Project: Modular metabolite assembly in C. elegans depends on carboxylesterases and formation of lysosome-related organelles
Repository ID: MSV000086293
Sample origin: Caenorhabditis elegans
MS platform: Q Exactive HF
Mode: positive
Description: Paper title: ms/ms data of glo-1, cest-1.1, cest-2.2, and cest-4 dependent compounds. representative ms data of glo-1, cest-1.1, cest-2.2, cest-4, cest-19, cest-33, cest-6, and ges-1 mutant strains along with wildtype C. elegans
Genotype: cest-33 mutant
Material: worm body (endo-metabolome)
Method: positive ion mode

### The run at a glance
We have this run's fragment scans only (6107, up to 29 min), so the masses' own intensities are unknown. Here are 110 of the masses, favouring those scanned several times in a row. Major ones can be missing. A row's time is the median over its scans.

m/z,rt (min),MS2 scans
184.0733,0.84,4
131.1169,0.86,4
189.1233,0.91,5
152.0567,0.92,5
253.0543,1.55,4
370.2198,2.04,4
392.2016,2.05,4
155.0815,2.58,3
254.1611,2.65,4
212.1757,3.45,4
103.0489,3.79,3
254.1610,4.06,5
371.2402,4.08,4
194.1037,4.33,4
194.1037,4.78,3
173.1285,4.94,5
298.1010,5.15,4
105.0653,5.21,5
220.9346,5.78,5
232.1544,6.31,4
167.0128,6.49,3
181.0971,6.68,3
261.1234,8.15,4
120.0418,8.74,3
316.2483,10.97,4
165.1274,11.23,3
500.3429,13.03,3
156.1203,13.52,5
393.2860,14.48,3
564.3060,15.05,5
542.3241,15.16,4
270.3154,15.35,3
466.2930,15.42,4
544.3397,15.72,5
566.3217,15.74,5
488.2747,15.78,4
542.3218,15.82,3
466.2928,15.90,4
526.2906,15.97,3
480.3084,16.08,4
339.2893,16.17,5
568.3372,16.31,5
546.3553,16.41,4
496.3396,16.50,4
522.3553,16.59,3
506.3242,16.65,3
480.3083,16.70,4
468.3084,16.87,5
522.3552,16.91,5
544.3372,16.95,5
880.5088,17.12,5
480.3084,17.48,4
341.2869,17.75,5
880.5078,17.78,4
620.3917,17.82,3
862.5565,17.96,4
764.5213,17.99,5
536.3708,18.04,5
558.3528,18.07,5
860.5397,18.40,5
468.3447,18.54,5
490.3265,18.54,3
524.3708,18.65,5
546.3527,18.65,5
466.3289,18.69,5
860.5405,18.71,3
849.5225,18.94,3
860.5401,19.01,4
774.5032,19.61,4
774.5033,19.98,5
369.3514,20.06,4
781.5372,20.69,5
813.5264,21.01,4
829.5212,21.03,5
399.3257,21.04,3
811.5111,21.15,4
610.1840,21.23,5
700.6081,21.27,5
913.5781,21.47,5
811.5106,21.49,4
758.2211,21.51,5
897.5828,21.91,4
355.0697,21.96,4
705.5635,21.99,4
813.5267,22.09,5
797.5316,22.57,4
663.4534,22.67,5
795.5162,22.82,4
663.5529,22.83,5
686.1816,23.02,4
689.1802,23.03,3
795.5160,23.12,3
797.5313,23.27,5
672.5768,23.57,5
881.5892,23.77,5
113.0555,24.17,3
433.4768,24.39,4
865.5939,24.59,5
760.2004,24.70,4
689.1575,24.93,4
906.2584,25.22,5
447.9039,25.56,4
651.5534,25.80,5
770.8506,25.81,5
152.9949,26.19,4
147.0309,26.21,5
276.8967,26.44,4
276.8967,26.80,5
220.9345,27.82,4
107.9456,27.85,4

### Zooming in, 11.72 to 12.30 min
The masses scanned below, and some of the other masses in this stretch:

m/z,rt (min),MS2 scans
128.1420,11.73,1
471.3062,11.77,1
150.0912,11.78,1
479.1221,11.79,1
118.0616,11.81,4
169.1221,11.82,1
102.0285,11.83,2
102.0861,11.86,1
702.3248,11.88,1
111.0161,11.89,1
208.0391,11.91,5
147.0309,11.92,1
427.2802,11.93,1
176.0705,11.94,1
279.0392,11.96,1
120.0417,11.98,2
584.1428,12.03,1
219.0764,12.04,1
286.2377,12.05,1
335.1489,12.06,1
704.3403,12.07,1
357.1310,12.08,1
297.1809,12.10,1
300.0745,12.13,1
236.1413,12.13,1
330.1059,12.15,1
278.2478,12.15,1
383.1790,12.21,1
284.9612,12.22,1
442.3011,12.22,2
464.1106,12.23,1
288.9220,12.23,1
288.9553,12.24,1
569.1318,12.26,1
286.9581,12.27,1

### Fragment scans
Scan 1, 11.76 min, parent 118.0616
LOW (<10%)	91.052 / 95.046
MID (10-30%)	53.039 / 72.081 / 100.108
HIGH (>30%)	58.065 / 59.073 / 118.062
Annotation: Best ion formula, uncertain: C3H8N3O2+. The call may need more than this one scan.

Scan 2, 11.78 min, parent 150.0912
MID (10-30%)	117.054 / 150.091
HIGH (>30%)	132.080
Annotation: Likely formula C9H11NO ([M+H]+, ion C9H12NO+). (p = 0.95).
Ranked candidates for C9H11NO [M+H]+: Cathinone, CC(N)C(=O)c1ccccc1, p=37%; 2-amino-1-(4-methylphenyl)ethanone, Cc1ccc(C(=O)CN)cc1, p=5%; 2-(methylamino)-1-phenylethanone, CNCC(=O)c1ccccc1, p=4%; other, p=54%

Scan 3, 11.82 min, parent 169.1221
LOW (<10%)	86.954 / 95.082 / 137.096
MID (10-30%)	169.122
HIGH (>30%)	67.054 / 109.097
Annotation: Best ion formula, uncertain: C10H17O2+. The call may need more than this one scan. Some main peaks are unassigned, so the spectrum may be mixed.

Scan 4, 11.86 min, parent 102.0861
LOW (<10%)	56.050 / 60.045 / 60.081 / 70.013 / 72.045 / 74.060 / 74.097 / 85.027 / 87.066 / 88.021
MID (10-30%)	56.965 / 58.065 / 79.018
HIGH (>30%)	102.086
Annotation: No confident formula. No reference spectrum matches.

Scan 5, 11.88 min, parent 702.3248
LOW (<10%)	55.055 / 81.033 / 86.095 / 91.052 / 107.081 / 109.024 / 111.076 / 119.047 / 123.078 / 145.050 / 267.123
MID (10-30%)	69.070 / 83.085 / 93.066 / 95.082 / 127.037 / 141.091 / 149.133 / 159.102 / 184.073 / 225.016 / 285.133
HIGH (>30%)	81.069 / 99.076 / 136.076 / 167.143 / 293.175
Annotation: By mass alone: 107.081 C3H11N2O2+, 83.085 C6H11+, 81.069 C6H9+. No confident formula. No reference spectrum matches.

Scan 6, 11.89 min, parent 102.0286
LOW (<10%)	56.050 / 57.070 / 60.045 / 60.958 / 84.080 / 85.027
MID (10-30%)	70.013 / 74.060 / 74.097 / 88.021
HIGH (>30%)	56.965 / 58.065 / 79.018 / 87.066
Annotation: No confident formula. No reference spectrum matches.

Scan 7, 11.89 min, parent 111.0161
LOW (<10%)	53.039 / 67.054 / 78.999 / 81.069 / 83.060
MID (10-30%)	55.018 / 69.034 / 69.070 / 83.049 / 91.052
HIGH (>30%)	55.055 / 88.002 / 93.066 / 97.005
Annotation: No confident formula. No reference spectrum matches.

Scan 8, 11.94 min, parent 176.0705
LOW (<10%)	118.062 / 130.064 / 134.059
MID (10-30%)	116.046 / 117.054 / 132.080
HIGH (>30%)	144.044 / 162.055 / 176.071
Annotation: Peaks explained: 162.055 C9H8NO2+, 144.044 C9H6NO+, 134.059 C8H8NO+, 132.080 C9H10N+. Likely formula C10H9NO2 ([M+H]+, ion C10H10NO2+). (p = 0.99)

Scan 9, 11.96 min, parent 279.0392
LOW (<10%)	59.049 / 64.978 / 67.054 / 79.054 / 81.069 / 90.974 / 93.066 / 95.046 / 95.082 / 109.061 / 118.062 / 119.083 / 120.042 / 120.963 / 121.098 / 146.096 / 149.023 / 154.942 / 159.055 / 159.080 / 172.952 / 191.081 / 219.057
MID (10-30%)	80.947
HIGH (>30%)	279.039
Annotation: No confident formula. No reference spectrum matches.

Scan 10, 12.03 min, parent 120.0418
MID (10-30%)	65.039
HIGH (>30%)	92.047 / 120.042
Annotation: Neutral losses: CO to 92.047. Fragment formulas: 92.047 C4H7NNa+, 65.039 C5H5+. Best ion formula, uncertain: C5H7NNaO+. (p = 0.55)

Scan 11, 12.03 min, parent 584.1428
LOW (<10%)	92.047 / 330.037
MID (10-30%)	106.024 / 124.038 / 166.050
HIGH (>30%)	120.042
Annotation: [M+H]+ of C27H26N3O10P; a weak lead is Nc1ccccc1C(=O)OC1C(OP(=O)(O)O)C(O)C(COC(=O)c2cccnc2)OC1n1ccc2ccccc21 or something close to it. (p = 0.52).
Ranked candidates for C27H26N3O10P [M+H]+: Nc1ccccc1C(=O)OC1C(OP(=O)(O)O)C(O)C(COC(=O)c2cccnc2)OC1n1ccc2ccccc21, p=23%; Nc1ccccc1C(=O)OCC1OC(n2ccc3ccccc32)C(OC(=O)c2cccnc2)C(OP(=O)(O)O)C1O, p=11%; other, p=66%

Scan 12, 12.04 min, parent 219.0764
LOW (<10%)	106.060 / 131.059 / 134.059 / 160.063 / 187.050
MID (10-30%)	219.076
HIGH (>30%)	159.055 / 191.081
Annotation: Neutral losses: CO to 191.081, C2H4O2 to 159.055. Peaks explained: 191.081 C10H11N2O2+, 187.050 C10H7N2O2+, 159.055 C9H7N2O+, 131.059 C8H7N2+. Likely formula C11H10N2O3 ([M+H]+, ion C11H11N2O3+). (p = 0.80).
Ranked candidates for C11H10N2O3 [M+H]+: methyl 2-(3-cyano-N-methylanilino)-2-oxoacetate, COC(=O)C(=O)N(C)c1cccc(C#N)c1, p=11%; methyl 2-(2-cyano-N-methylanilino)-2-oxoacetate, COC(=O)C(=O)N(C)c1ccccc1C#N, p=6%; methyl 2-(4-cyano-N-methylanilino)-2-oxoacetate, COC(=O)C(=O)N(C)c1ccc(C#N)cc1, p=4%; methyl 2-(1H-indol-3-ylamino)-2-oxoacetate, COC(=O)C(=O)Nc1c[nH]c2ccccc12, p=4%; other, p=75%

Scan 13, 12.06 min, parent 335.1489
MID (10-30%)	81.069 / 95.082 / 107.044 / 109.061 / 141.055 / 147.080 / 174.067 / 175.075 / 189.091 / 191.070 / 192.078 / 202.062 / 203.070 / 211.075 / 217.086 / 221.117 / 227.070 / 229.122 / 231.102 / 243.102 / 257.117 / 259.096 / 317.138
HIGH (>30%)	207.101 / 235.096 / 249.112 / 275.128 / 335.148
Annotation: Neutral losses: C2H4O2 to 275.128, C6H10O4 to 189.091. Assigned ions: 217.086 C13H13O3+, 207.101 C12H15O3+. Ion formula C18H23O6+; adduct and structure open.

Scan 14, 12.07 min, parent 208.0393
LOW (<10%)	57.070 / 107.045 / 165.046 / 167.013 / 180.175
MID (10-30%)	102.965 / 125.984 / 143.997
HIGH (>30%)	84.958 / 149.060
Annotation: Reads as inorganic or metal-containing ion. (p = 0.80)

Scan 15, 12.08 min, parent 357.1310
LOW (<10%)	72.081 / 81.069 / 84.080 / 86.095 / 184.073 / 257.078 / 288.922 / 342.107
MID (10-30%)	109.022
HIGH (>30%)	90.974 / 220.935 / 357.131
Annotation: Best ion formula, uncertain: C18H22NaO6+. This scan alone may not settle the call.

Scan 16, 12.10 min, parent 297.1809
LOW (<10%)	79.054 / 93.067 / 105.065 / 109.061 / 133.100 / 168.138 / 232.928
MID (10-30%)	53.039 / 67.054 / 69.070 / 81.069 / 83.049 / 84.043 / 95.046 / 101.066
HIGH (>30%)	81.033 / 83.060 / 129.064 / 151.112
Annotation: Assigned ions: 151.112 C10H15O+, 83.060 C4H7N2+, 81.033 C5H5O+. Likely formula C15H24N2O4 ([M+H]+, ion C15H25N2O4+). (p = 0.98) Class: Carboxylic acids and derivatives.

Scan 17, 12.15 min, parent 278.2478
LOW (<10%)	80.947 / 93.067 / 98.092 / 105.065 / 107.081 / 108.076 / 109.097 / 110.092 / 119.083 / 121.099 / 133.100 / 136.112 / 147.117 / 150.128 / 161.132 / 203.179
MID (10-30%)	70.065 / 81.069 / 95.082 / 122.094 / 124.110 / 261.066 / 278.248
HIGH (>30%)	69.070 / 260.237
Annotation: Best ion formula, uncertain: C18H32NO+. This ion alone may not settle the call.

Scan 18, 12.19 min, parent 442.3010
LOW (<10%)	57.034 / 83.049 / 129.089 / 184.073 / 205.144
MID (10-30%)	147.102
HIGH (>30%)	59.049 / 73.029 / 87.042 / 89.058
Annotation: Best ion formula, uncertain: C20H44NO9+. The call may need more than this one scan. Some main peaks are unassigned, so the spectrum may be mixed.

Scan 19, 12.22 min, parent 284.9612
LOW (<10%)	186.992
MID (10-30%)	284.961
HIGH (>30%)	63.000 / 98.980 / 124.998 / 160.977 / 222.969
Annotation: Likely formula C6H12Cl3O4P ([M+H]+, ion C6H13Cl3O4P+).

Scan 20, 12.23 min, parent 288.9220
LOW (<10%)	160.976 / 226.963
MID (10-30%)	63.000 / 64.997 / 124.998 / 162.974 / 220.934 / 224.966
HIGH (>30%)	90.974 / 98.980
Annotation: Reads as inorganic or metal-containing ion. (p = 0.65)

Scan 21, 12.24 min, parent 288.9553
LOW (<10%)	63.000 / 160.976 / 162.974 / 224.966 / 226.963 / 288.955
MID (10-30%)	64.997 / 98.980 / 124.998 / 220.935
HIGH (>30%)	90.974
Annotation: Reads as inorganic or metal-containing ion. (p = 0.65)

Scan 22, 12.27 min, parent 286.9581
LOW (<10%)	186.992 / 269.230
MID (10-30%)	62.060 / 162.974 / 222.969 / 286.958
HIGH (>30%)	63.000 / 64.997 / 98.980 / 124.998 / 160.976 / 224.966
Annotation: Best ion formula, uncertain: C6H13Cl3O4P+. The selected precursor is its M+2 isotope peak.

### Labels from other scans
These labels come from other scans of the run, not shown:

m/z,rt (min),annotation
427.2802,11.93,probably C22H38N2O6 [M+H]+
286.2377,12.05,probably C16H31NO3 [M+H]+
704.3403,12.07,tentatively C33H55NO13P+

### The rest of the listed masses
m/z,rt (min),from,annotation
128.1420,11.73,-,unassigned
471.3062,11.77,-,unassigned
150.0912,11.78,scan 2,probably C9H11NO [M+H]+
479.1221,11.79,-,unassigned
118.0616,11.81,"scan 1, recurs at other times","tentatively C3H8N3O2+ (perhaps background, or a peak's tail)"
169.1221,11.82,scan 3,tentatively C10H17O2+ (the spectrum may be mixed)
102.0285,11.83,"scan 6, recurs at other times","unassigned (perhaps background, or a peak's tail)"
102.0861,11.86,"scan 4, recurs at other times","unassigned (perhaps background, or a peak's tail)"
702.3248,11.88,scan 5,unassigned
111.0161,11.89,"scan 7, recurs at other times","unassigned (perhaps background, or a peak's tail)"
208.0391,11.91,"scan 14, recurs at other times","probably an inorganic or metal-containing ion (perhaps background, or a peak's tail)"
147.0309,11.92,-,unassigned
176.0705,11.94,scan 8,probably C10H9NO2 [M+H]+
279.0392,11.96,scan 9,unassigned
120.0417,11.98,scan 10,tentatively C5H7NNaO+
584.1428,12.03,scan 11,"tentatively Nc1ccccc1C(=O)OC1C(OP(=O)(O)O)C(O)C(COC(=O)c2cccnc2)OC1n1ccc2ccccc21 or an isomer, C27H26N3O10P [M+H]+"
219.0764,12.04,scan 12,probably C11H10N2O3 [M+H]+
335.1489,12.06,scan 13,probably C18H23O6+
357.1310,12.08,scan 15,tentatively C18H22NaO6+
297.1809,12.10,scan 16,probably C15H24N2O4 [M+H]+
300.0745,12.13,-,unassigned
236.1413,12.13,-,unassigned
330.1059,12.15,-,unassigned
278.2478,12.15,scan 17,tentatively C18H32NO+
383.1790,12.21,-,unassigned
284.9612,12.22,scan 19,probably C6H12Cl3O4P [M+H]+
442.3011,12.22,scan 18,tentatively C20H44NO9+ (the spectrum may be mixed)
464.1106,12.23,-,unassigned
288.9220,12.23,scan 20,probably an inorganic or metal-containing ion
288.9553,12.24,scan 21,probably an inorganic or metal-containing ion
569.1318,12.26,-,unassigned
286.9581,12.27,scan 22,perhaps an isotope peak of C6H13Cl3O4P+